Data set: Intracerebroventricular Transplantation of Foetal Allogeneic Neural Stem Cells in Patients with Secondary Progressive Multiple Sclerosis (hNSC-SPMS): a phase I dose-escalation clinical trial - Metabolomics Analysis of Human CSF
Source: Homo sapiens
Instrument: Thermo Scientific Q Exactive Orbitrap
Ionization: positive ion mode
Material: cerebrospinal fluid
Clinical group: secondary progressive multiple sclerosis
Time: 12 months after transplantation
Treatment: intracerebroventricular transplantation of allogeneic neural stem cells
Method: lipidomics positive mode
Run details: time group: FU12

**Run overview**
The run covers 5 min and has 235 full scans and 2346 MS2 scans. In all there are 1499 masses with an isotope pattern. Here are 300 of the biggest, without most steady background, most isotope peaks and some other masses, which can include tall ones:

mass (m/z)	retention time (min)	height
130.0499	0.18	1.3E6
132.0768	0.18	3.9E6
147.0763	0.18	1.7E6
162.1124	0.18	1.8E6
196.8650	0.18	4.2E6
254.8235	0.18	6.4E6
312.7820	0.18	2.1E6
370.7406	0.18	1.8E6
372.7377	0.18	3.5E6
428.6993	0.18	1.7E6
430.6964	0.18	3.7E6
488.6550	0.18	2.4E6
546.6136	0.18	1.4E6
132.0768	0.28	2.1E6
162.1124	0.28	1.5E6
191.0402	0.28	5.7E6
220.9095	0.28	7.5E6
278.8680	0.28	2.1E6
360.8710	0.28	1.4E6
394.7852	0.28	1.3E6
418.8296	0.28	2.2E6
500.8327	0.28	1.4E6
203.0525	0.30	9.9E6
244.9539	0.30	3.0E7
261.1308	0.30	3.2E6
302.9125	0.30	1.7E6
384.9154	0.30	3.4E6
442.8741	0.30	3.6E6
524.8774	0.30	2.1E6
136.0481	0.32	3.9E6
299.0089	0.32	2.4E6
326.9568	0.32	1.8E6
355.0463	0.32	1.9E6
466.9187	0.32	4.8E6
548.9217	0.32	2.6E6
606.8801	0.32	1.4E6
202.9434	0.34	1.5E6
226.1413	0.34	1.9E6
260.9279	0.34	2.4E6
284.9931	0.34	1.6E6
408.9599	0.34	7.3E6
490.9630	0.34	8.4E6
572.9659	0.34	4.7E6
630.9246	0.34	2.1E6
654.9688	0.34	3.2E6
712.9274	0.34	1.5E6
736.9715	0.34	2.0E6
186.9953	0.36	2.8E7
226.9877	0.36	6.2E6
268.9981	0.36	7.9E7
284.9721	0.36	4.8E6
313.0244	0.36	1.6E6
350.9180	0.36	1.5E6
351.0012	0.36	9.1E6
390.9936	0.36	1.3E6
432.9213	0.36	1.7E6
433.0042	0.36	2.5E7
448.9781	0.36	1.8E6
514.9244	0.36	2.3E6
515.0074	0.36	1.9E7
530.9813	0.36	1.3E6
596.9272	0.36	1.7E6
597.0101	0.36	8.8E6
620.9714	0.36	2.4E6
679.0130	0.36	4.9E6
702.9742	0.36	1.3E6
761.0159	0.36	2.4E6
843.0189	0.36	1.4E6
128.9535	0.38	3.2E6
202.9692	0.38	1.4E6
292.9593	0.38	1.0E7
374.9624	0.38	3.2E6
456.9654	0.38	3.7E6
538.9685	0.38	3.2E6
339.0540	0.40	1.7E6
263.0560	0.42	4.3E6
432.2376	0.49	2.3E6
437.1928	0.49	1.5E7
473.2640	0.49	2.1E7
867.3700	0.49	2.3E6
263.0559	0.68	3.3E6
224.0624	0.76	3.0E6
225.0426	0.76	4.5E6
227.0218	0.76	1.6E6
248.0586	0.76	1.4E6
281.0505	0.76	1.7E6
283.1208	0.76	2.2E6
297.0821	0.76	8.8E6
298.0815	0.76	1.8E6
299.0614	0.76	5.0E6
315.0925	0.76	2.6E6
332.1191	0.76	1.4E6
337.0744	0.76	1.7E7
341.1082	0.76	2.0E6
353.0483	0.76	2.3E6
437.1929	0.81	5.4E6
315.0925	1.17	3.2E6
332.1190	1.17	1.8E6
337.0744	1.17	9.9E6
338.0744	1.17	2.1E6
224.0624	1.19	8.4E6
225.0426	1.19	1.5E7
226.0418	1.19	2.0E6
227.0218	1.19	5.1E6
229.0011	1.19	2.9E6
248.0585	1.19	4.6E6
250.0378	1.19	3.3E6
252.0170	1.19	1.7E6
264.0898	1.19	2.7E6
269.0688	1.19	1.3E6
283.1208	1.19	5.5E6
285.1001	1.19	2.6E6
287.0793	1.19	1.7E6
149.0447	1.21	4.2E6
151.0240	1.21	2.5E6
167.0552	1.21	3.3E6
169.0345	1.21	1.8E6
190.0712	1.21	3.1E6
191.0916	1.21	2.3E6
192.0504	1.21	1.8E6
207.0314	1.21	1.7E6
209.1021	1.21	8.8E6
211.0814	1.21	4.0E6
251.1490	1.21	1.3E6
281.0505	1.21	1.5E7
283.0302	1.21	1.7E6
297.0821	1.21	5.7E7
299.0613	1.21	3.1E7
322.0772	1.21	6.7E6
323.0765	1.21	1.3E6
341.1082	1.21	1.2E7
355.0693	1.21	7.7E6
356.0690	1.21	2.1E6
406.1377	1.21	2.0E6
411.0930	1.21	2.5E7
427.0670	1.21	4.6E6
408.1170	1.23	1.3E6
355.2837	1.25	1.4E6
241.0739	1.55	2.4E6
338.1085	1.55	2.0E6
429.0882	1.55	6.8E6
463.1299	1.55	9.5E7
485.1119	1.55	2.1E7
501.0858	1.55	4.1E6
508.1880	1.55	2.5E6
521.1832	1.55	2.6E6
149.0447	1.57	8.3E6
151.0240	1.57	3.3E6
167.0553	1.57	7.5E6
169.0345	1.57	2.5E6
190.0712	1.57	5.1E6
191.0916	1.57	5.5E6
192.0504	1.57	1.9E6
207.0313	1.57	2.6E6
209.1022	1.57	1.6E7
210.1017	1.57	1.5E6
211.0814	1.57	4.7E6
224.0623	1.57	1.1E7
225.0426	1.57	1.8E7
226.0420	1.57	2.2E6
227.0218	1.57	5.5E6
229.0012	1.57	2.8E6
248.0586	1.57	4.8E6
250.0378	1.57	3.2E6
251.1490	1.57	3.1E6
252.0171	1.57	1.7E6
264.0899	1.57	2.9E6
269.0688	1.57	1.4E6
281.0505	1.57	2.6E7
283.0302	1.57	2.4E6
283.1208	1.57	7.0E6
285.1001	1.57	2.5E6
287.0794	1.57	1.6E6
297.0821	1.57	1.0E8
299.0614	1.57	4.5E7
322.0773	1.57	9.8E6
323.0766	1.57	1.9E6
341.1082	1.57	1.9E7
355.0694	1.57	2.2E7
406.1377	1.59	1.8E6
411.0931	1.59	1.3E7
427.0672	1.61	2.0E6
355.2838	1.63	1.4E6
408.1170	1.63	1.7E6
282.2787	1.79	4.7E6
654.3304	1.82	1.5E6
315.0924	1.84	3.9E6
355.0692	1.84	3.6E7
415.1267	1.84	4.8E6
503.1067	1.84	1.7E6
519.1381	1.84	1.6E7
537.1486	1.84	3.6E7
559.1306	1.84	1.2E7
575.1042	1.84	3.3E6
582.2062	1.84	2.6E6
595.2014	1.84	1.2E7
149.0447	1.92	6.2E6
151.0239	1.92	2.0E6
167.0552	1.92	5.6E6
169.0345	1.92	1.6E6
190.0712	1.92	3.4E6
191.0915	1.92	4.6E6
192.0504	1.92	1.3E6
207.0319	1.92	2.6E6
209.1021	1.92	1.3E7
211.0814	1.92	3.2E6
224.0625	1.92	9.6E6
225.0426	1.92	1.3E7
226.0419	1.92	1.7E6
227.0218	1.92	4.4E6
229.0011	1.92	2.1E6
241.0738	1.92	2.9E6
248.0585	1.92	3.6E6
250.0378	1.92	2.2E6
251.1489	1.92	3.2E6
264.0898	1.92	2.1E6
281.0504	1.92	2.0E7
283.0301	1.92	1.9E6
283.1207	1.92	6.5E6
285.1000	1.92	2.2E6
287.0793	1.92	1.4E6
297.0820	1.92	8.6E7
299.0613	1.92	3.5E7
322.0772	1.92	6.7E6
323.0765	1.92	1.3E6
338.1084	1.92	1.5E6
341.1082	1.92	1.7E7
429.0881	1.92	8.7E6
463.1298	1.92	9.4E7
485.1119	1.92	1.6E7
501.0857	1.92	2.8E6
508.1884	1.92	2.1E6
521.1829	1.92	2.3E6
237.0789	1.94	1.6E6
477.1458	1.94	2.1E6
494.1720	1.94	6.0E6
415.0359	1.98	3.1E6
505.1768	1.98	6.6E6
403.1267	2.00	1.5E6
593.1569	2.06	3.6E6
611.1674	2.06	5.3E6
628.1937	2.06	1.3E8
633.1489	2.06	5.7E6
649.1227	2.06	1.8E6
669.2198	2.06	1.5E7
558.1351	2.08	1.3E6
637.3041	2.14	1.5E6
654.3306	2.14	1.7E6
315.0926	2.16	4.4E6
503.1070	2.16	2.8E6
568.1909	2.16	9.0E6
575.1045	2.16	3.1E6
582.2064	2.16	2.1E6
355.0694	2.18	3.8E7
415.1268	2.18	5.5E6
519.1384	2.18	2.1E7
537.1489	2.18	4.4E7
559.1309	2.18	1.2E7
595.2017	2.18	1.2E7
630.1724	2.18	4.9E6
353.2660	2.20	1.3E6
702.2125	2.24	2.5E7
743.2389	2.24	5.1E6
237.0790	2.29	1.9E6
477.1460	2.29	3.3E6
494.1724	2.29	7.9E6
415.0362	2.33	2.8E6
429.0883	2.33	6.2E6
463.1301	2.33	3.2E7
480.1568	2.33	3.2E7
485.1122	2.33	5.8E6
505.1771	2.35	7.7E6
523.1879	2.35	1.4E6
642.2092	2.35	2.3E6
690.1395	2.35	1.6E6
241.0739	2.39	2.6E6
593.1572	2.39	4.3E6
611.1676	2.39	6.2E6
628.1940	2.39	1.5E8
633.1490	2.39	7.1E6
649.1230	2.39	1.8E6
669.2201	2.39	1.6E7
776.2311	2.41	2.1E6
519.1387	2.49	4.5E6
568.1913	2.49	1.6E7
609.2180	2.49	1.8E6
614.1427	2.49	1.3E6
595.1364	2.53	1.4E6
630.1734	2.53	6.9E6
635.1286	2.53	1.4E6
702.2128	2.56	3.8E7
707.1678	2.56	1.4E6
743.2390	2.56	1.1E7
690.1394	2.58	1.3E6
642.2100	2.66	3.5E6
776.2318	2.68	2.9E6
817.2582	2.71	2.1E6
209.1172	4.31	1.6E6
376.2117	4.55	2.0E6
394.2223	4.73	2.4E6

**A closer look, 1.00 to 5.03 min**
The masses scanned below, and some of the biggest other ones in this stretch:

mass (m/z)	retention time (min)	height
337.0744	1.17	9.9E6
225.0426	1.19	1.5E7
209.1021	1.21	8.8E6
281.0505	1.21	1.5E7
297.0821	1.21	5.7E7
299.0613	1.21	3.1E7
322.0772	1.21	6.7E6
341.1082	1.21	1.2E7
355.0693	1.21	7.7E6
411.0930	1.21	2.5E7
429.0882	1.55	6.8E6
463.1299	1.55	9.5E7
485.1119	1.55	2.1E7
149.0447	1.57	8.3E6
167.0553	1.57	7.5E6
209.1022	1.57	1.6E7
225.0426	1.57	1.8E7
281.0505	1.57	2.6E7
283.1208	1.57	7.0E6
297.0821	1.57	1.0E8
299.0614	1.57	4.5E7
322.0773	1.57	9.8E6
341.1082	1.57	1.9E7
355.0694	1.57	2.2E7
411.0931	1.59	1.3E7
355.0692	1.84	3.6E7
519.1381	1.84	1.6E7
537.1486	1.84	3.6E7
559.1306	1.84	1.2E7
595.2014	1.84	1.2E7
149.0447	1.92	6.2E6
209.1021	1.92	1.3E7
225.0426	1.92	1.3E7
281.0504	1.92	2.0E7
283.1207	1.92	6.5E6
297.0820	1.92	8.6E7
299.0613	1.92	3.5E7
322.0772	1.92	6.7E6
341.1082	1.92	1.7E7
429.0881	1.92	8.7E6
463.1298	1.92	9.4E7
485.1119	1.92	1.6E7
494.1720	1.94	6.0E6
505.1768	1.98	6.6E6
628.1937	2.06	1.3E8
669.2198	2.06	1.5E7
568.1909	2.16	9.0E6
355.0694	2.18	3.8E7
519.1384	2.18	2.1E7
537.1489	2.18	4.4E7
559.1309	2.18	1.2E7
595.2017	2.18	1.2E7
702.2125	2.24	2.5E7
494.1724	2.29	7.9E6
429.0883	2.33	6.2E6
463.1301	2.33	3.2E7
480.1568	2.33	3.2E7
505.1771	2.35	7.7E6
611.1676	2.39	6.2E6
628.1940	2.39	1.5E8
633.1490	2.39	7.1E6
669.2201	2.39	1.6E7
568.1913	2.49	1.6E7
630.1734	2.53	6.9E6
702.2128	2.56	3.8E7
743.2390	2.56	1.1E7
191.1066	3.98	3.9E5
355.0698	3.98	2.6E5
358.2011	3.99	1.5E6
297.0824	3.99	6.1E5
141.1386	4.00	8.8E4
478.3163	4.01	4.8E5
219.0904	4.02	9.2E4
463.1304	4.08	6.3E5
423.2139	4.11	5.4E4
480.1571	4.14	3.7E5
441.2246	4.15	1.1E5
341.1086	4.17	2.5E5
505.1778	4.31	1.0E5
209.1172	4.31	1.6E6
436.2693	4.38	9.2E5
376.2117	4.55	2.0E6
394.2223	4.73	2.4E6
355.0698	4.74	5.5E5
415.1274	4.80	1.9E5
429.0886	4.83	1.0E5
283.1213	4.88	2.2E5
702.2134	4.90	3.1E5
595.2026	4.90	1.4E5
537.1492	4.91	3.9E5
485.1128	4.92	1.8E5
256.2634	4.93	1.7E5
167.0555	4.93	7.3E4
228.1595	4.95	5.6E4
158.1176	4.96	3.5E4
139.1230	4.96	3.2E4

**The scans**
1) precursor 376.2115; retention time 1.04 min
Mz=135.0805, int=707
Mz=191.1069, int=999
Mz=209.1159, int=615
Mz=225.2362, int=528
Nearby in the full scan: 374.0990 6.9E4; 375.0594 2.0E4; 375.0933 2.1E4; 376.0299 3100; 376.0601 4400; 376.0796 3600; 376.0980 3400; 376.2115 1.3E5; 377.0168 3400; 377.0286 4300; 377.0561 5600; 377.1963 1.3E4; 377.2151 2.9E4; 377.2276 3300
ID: [M+NH4]+ of C21H26O5, probably Bisphenol A (2,3-dihydroxypropyl) glycidyl ether, CC(C)(c1ccc(OCC(O)CO)cc1)c1ccc(OCC2CO2)cc1. Likely class: Benzene and substituted derivatives.
Peaks:
  m/z 135.0805 C9H11O+
  m/z 191.1069 C12H15O2+ (C9H15NO3 lost)
Chance of each structure for C21H26O5 [M+NH4]+:
  Bisphenol A (2,3-dihydroxypropyl) glycidyl ether, CC(C)(c1ccc(OCC(O)CO)cc1)c1ccc(OCC2CO2)cc1: 83%
  COC(O)COc1ccc(C(C)(C)c2ccc(OCC3CO3)cc2)cc1: 7%
  other: 10%

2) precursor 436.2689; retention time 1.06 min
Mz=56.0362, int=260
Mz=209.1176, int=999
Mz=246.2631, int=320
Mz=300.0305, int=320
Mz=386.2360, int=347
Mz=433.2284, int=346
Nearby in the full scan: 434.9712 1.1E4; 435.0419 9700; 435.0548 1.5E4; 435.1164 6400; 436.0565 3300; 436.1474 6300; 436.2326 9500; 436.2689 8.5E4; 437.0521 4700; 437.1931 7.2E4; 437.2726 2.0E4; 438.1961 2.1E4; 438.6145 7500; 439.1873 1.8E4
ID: Best ion formula, uncertain: C24H38NO6+. This scan alone may not settle the call.

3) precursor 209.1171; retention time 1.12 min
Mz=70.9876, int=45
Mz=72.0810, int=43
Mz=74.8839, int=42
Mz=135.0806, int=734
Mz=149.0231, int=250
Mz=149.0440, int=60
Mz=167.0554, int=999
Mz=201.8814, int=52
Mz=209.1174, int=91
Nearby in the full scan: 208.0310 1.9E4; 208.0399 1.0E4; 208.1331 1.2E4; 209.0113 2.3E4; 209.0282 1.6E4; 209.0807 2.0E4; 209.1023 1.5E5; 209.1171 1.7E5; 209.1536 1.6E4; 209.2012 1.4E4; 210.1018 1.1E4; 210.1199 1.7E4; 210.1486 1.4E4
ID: Elutes with scan 2, which has this ion among its fragments, so it may be a piece formed before the scan. Without that clue: Best ion formula, uncertain: C12H17O3+. May be an in-source fragment. Much of the strong signal is not assigned to this ion. The spectrum may be mixed.

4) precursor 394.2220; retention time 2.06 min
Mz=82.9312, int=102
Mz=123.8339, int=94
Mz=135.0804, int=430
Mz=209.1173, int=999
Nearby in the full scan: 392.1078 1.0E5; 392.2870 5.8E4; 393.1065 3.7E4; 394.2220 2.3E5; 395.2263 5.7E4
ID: [M+NH4]+ of C21H28O6, probably Bisphenol A bis(2,3-dihydroxypropyl) ether, CC(C)(c1ccc(OCC(O)CO)cc1)c1ccc(OCC(O)CO)cc1. Likely class: Benzene and substituted derivatives.
Peaks:
  m/z 135.0804 C9H11O+
  m/z 209.1173 C12H17O3+ (C9H15NO3 lost)
Chance of each structure for C21H28O6 [M+NH4]+:
  Bisphenol A bis(2,3-dihydroxypropyl) ether, CC(C)(c1ccc(OCC(O)CO)cc1)c1ccc(OCC(O)CO)cc1: 89%
  other: 11%

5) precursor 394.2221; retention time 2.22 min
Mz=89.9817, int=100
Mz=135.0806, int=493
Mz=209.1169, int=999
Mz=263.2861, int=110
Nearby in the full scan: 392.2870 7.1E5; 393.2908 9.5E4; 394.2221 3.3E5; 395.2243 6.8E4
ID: [M+NH4]+ of C21H28O6, probably Bisphenol A bis(2,3-dihydroxypropyl) ether, CC(C)(c1ccc(OCC(O)CO)cc1)c1ccc(OCC(O)CO)cc1. Likely class: Benzene and substituted derivatives.
Peaks:
  m/z 135.0806 C9H11O+
  m/z 209.1169 C12H17O3+ (C9H15NO3 lost)
Chance of each structure for C21H28O6 [M+NH4]+:
  Bisphenol A bis(2,3-dihydroxypropyl) ether, CC(C)(c1ccc(OCC(O)CO)cc1)c1ccc(OCC(O)CO)cc1: 89%
  CC(C)(c1ccc(OCCOCO)cc1)c1ccc(OCCOCO)cc1: 3%
  other: 8%

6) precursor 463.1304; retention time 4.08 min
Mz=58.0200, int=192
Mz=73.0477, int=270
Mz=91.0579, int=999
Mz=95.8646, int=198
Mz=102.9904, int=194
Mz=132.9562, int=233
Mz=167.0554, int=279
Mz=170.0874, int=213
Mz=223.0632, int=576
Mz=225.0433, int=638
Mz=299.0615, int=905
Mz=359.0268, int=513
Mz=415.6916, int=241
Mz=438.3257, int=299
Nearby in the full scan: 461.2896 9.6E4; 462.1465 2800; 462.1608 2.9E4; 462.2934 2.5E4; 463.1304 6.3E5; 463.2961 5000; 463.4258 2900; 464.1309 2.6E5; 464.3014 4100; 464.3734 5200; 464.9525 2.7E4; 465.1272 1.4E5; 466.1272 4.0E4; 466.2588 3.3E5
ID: Reads as siloxane background ion.

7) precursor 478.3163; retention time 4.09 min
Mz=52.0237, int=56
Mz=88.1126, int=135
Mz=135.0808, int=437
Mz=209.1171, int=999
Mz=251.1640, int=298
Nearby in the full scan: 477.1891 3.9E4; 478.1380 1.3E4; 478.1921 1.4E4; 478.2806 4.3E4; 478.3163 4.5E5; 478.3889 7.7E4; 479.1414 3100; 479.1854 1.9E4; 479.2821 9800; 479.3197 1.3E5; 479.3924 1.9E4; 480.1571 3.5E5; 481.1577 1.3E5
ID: Tentatively CC(C)OCC(O)COc1ccc(C(C)(C)c2ccc(OCC(O)COC(C)C)cc2)cc1 or a related isomer (C27H40O6, [M+NH4]+). Likely class: Benzene and substituted derivatives.
Peaks:
  m/z 135.0808 C9H11O+
  m/z 209.1171 C12H17O3+
  m/z 251.1640 C15H23O3+
Chance of each structure for C27H40O6 [M+NH4]+:
  CC(C)OCC(O)COc1ccc(C(C)(C)c2ccc(OCC(O)COC(C)C)cc2)cc1: 41%
  other: 59%

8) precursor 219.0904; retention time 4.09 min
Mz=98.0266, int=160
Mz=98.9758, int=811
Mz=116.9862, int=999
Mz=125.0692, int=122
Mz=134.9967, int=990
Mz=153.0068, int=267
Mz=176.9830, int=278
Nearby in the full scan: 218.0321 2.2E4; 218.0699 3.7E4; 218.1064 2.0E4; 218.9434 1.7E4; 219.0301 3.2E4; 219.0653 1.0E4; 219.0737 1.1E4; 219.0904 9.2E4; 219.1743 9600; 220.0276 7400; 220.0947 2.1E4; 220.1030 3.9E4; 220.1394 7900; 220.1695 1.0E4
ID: Probably not a sample metabolite as such: calcium adduct ion, CaC8H19O4+. The spectrum may be mixed.

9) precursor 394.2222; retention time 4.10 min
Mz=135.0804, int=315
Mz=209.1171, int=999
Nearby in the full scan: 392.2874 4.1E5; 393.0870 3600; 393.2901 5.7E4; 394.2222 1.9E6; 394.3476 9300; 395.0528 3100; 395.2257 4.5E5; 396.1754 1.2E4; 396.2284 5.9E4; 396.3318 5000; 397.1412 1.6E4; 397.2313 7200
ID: [M+NH4]+ of C21H28O6, probably Bisphenol A bis(2,3-dihydroxypropyl) ether, CC(C)(c1ccc(OCC(O)CO)cc1)c1ccc(OCC(O)CO)cc1. Likely class: Benzene and substituted derivatives.
Peaks:
  m/z 135.0804 C9H11O+
  m/z 209.1171 C12H17O3+ (C9H15NO3 lost)
Chance of each structure for C21H28O6 [M+NH4]+:
  Bisphenol A bis(2,3-dihydroxypropyl) ether, CC(C)(c1ccc(OCC(O)CO)cc1)c1ccc(OCC(O)CO)cc1: 89%
  other: 11%

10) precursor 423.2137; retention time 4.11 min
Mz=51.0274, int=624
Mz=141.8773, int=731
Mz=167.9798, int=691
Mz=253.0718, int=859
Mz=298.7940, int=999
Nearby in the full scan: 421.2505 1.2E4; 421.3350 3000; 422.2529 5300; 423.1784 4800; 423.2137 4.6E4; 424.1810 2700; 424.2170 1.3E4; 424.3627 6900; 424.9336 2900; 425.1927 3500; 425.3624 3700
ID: The ion is C24H32NaO5+. Another ion of the same compound would help confirm this. Much of the strong signal is not assigned to this ion.

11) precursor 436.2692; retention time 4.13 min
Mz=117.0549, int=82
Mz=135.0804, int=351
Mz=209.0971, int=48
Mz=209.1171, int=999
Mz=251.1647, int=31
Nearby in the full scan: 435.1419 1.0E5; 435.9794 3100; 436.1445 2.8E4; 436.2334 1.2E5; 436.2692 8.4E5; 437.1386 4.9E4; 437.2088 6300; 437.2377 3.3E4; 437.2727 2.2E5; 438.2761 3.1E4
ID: [M+NH4]+ of C24H34O6, probably CC(C)OCC(O)COc1ccc(C(C)(C)c2ccc(OCC(O)CO)cc2)cc1. Likely class: Benzene and substituted derivatives.
Peaks:
  m/z 117.0549 C5H9O3+
  m/z 135.0804 C9H11O+
  m/z 209.0971 C15H13O+
  m/z 209.1171 C12H17O3+
Chance of each structure for C24H34O6 [M+NH4]+:
  CC(C)OCC(O)COc1ccc(C(C)(C)c2ccc(OCC(O)CO)cc2)cc1: 78%
  other: 22%

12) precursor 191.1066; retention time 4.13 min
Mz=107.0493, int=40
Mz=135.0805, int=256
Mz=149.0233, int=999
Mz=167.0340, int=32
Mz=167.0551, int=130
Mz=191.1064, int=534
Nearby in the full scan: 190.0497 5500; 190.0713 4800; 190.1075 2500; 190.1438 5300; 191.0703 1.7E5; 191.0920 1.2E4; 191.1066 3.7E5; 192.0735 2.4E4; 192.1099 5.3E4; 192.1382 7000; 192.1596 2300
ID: The ion is C12H15O2+. Another ion of the same compound would help confirm this. Much of the strong signal is not assigned to this ion.

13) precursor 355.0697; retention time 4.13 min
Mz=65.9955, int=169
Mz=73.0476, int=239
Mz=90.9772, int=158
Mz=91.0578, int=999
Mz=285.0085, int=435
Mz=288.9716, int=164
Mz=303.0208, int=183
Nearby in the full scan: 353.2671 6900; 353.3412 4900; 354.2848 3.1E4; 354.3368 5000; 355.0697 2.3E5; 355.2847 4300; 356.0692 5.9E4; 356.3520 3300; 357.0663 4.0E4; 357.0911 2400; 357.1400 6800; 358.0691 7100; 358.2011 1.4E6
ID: Reads as siloxane background ion.

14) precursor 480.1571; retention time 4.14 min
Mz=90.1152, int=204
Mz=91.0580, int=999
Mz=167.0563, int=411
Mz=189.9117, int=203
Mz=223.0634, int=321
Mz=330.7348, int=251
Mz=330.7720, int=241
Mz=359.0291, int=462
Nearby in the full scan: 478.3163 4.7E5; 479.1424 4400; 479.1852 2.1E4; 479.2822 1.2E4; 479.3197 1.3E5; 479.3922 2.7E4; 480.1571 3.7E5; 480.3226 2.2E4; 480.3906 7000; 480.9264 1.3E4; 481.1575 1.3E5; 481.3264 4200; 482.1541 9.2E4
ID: Reads as siloxane background ion.

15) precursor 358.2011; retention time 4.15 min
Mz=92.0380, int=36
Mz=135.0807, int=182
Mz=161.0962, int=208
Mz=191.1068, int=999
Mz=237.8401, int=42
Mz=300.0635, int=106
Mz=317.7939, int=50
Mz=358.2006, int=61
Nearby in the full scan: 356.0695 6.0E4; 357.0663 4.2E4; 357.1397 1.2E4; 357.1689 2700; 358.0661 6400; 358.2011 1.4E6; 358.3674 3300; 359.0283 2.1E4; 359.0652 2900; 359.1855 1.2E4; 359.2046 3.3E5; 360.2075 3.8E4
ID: [M+NH4]+ of C21H24O4, probably Bisphenol A diglycidyl ether, CC(C)(c1ccc(OCC2CO2)cc1)c1ccc(OCC2CO2)cc1.
Peaks:
  m/z 135.0807 C9H11O+
  m/z 161.0962 C11H13O+ (C10H15NO3 lost)
  m/z 191.1068 C12H15O2+ (C9H13NO2 lost)
  m/z 358.2006 precursor
Chance of each structure for C21H24O4 [M+NH4]+:
  Bisphenol A diglycidyl ether, CC(C)(c1ccc(OCC2CO2)cc1)c1ccc(OCC2CO2)cc1: 88%
  other: 12%

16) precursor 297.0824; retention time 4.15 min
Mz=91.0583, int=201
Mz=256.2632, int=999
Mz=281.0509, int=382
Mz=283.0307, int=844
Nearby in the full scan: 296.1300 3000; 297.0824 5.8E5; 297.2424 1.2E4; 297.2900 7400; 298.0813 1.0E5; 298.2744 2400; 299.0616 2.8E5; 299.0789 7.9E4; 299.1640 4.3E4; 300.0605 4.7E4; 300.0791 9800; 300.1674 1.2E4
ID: Reads as metal adduct ion.

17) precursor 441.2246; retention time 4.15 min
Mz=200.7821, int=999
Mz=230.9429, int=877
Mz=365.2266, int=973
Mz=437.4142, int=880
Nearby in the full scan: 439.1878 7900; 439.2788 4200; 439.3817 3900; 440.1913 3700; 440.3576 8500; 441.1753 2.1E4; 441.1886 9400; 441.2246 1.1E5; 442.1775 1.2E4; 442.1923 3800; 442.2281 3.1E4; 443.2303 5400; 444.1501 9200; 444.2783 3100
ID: Best ion formula, uncertain: C24H34NaO6+. This scan alone may not settle the call. Much of the strong signal is not assigned to this ion.

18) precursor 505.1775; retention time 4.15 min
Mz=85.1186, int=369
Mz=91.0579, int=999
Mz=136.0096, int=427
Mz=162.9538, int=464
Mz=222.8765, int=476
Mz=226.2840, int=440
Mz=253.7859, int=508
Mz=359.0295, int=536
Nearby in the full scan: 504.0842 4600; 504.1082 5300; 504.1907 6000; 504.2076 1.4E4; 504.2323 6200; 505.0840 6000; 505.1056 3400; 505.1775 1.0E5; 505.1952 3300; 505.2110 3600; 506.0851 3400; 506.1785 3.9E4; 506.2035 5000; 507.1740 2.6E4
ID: Reads as siloxane background ion. This scan alone may not settle the call.

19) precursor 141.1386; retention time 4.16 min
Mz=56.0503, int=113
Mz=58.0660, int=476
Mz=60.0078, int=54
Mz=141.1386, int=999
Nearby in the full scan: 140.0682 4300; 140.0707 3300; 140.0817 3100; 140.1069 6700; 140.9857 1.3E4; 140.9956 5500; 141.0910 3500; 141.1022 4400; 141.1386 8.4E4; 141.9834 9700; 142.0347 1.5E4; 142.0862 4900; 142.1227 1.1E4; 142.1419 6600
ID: Ion C8H17N2+, likely [M+H]+ of C8H16N2; structure open.
Peaks:
  m/z 56.0503 C3H6N+ (C5H11N lost)
  m/z 58.0660 C3H8N+ (C5H9N lost)
  m/z 141.1386 precursor

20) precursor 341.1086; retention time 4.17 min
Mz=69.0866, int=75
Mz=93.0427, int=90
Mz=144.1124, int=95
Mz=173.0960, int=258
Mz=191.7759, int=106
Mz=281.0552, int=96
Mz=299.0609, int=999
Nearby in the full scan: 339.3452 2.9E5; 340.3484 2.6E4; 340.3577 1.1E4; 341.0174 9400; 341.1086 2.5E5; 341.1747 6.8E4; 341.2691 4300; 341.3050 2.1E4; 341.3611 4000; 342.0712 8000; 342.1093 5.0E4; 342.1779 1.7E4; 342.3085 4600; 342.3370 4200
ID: Reads as siloxane background ion.

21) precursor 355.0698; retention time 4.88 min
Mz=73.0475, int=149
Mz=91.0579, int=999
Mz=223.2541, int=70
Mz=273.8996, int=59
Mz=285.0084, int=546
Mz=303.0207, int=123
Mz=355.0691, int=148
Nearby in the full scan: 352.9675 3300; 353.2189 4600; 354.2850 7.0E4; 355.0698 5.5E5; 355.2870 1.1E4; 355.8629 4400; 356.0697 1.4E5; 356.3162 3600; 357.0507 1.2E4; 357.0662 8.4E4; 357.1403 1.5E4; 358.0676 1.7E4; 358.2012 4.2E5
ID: Reads as siloxane background ion.

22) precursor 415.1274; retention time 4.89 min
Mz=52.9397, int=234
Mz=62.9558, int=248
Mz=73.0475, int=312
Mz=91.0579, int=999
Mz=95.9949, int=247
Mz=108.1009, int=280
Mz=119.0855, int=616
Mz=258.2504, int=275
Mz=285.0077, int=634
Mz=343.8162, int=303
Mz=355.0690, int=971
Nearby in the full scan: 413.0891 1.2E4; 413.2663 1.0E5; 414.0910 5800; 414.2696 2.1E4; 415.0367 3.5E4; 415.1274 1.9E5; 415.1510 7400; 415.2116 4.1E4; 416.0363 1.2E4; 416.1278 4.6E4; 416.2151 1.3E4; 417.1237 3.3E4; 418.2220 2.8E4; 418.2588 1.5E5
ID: Reads as siloxane background ion.

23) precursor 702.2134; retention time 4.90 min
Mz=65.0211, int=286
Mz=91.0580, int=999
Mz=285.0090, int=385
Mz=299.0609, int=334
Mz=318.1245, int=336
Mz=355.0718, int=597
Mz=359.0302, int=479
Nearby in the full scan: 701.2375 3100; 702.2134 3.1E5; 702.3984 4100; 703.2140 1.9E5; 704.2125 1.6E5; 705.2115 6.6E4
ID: Reads as siloxane background ion.

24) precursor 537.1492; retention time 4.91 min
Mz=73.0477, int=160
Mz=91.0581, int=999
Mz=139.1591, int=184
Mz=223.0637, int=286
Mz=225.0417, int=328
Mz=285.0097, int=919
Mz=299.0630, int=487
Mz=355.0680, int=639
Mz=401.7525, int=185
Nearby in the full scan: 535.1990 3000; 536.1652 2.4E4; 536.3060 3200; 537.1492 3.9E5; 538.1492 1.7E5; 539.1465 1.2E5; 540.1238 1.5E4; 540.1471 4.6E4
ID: Reads as siloxane background ion.

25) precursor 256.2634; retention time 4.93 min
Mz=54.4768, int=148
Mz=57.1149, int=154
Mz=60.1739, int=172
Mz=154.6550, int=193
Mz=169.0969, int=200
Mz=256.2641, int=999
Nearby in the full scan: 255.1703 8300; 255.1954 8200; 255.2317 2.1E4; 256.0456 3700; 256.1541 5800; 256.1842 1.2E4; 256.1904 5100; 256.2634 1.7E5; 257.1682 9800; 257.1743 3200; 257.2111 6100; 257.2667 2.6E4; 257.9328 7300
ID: Best ion formula, uncertain: C16H34NO+. This scan alone may not settle the call.

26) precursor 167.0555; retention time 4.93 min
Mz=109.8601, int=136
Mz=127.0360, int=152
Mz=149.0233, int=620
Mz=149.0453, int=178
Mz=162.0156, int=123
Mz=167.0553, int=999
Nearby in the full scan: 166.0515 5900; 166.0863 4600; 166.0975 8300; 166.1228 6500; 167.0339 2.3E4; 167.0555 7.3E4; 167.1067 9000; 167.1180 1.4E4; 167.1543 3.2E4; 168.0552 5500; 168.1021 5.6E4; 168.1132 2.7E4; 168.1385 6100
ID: Best ion formula, uncertain: C5H11O6+. The spectrum may be mixed.

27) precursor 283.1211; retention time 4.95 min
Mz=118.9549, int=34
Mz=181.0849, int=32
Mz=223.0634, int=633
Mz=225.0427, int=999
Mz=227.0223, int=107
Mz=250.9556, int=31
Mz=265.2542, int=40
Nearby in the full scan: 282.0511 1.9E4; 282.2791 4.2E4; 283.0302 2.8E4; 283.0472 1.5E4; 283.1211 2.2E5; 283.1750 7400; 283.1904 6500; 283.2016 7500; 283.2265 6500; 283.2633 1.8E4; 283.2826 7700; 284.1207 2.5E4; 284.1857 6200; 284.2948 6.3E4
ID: Reads as siloxane background ion.

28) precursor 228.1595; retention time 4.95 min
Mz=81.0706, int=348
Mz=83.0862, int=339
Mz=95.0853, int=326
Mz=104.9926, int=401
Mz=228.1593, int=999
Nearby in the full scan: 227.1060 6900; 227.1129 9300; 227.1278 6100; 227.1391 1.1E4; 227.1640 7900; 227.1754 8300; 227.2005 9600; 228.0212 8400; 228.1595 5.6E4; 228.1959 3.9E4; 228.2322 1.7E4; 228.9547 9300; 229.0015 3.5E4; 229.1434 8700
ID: The ion is C12H22NO3+. The spectrum may be mixed.
Peaks:
  m/z 81.0706 C6H9+ (C6H13NO3 lost)
  m/z 83.0862 C6H11+ (C6H11NO3 lost)
  m/z 95.0853 C7H11+ (C5H11NO3 lost)
  m/z 228.1593 precursor

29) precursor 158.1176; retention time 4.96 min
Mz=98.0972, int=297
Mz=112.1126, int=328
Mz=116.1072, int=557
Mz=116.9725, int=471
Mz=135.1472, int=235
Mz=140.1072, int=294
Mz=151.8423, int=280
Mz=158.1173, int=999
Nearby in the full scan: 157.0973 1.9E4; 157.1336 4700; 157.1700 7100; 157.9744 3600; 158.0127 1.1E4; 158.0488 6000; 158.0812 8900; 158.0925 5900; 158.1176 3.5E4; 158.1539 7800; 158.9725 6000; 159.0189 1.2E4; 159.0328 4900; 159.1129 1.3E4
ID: Ion C8H16NO2+, likely [M+H]+ of C8H15NO2; structure open. The spectrum may be mixed.
Peaks:
  m/z 98.0972 C6H12N+ (C2H4O2 lost)
  m/z 112.1126 C7H14N+ (CH2O2 lost)
  m/z 116.1072 C6H14NO+ (C2H2O lost)
  m/z 140.1072 C8H14NO+ (H2O lost)
  m/z 158.1173 precursor

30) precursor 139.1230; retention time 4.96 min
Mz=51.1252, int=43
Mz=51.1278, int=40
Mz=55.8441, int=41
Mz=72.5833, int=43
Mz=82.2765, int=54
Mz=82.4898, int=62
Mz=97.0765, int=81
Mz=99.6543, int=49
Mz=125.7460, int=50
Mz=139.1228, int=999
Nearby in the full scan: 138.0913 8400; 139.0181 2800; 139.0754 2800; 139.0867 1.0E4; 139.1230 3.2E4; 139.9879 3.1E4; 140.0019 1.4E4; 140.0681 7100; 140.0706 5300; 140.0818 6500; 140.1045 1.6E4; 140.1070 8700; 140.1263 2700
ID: The ion is C8H15N2+. This scan alone may not settle the call.

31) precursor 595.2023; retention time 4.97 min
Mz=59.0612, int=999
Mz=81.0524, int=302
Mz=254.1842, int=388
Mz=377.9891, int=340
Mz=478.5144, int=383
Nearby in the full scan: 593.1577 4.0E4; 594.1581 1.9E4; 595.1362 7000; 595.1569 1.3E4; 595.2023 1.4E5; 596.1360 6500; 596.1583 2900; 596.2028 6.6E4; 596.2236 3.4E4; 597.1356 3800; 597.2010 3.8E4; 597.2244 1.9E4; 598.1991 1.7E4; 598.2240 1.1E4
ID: Best ion formula, uncertain: C28H28N8NaO6+.
Peaks:
  m/z 59.0612 C2H7N2+

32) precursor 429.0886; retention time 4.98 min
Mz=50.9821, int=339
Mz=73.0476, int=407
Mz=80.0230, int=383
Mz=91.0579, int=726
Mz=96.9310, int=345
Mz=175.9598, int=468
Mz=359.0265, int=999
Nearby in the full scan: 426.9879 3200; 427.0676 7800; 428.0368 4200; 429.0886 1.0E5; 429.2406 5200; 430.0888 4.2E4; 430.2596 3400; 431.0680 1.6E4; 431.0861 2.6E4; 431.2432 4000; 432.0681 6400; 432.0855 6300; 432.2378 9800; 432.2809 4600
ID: Reads as siloxane background ion. This scan alone may not settle the call.

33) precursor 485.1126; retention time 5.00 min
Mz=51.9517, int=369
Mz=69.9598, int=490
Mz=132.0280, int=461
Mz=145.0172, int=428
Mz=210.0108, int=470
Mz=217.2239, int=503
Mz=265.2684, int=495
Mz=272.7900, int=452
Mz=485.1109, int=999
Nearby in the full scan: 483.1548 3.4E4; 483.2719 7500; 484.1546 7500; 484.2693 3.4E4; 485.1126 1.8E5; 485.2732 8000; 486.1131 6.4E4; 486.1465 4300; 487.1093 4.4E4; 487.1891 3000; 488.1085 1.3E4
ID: Best ion formula, uncertain: C23H21F3N2NaO3S+. Another ion of the same compound would help confirm this.

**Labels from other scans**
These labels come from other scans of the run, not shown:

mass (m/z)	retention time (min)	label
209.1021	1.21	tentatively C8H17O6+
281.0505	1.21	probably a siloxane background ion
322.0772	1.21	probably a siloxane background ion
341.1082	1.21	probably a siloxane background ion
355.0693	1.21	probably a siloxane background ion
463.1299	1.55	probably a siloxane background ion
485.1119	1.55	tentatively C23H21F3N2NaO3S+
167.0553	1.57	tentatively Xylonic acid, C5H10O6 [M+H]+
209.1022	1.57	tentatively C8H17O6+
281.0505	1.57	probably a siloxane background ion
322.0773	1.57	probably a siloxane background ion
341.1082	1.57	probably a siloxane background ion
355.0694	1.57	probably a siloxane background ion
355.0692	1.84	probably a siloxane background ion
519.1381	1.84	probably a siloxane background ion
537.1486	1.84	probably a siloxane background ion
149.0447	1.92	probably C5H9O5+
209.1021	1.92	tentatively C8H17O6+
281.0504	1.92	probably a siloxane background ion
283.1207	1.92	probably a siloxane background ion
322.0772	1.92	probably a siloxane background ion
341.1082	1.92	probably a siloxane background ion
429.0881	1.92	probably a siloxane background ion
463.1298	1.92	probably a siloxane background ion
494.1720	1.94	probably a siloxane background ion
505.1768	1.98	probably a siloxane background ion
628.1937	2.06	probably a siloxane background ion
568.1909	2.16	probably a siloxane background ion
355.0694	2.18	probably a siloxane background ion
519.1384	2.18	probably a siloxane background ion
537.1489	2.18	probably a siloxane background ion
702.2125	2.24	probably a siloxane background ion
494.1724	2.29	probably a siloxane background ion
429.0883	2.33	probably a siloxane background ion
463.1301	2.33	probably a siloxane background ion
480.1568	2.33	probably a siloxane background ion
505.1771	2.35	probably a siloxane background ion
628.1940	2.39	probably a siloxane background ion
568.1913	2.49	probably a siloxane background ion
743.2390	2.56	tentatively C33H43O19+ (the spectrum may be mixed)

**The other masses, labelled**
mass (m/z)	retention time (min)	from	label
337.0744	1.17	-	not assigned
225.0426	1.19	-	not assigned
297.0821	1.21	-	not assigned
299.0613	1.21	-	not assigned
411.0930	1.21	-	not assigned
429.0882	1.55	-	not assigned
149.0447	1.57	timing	probably [M+H-H2O]+ of the molecule that gives 167.0553 (tentatively Xylonic acid)
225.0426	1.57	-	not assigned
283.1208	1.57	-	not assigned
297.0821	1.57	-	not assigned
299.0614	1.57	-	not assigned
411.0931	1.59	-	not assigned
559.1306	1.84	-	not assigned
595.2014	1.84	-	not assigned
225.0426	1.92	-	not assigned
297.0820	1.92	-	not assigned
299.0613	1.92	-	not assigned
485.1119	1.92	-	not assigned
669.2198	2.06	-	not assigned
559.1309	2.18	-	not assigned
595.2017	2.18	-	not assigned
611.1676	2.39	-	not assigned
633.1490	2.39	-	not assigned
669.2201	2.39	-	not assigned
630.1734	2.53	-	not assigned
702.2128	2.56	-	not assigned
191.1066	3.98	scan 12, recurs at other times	probably C12H15O2+ (the spectrum may be mixed) (perhaps background, or a peak's tail)
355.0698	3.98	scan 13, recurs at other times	probably a siloxane background ion (perhaps background, or a peak's tail)
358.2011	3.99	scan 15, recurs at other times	likely Bisphenol A diglycidyl ether, C21H24O4 [M+NH4]+, usually a lab contaminant (perhaps background, or a peak's tail)
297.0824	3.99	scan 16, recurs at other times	probably a metal adduct ion (perhaps background, or a peak's tail)
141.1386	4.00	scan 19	probably C8H16N2 [M+H]+
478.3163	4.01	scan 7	tentatively CC(C)OCC(O)COc1ccc(C(C)(C)c2ccc(OCC(O)COC(C)C)cc2)cc1 or an isomer, C27H40O6 [M+NH4]+, usually a lab contaminant
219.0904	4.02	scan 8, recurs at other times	probably a calcium adduct ion (perhaps background, or a peak's tail)
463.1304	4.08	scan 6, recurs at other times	probably a siloxane background ion (perhaps background, or a peak's tail)
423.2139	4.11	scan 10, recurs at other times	probably C24H32NaO5+ (the spectrum may be mixed) (perhaps background, or a peak's tail)
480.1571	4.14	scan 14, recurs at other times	probably a siloxane background ion (perhaps background, or a peak's tail)
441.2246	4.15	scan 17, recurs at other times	tentatively C24H34NaO6+ (the spectrum may be mixed) (perhaps background, or a peak's tail)
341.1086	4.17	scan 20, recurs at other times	probably a siloxane background ion (perhaps background, or a peak's tail)
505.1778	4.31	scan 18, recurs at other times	probably a siloxane background ion (perhaps background, or a peak's tail)
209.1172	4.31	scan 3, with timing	C12H17O3+, probably an in-source fragment of the molecule that gives 436.2693 (C24H34O6), usually a lab contaminant
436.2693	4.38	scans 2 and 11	likely CC(C)OCC(O)COc1ccc(C(C)(C)c2ccc(OCC(O)CO)cc2)cc1, C24H34O6 [M+NH4]+, usually a lab contaminant
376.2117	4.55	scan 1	likely Bisphenol A (2,3-dihydroxypropyl) glycidyl ether, C21H26O5 [M+NH4]+, usually a lab contaminant
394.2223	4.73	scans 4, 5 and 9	likely Bisphenol A bis(2,3-dihydroxypropyl) ether, C21H28O6 [M+NH4]+, usually a lab contaminant
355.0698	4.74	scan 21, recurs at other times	probably a siloxane background ion (perhaps background, or a peak's tail)
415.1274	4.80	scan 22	probably a siloxane background ion
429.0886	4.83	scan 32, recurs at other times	probably a siloxane background ion (perhaps background, or a peak's tail)
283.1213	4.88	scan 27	probably a siloxane background ion
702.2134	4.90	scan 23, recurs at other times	probably a siloxane background ion (perhaps background, or a peak's tail)
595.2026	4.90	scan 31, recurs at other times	tentatively C28H28N8NaO6+ (perhaps background, or a peak's tail)
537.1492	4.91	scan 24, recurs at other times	probably a siloxane background ion (perhaps background, or a peak's tail)
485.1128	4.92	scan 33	tentatively C23H21F3N2NaO3S+
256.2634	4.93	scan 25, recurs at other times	tentatively C16H34NO+ (perhaps background, or a peak's tail)
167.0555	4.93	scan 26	tentatively C5H11O6+ (the spectrum may be mixed)
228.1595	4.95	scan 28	C12H22NO3+ (the spectrum may be mixed)
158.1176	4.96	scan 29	probably C8H15NO2 [M+H]+ (the spectrum may be mixed)
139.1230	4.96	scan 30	probably C8H15N2+

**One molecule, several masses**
- At 1.57 min, 2 masses probably come from one molecule, tentatively Xylonic acid (C5H10O6): 167.0553 [M+H]+ and 149.0447 [M+H-H2O]+.
- At 4.38 min, 2 masses probably come from one molecule, likely CC(C)OCC(O)COc1ccc(C(C)(C)c2ccc(OCC(O)CO)cc2)cc1 (C24H34O6), usually a lab contaminant: 436.2693 [M+NH4]+ and 209.1172 fragment.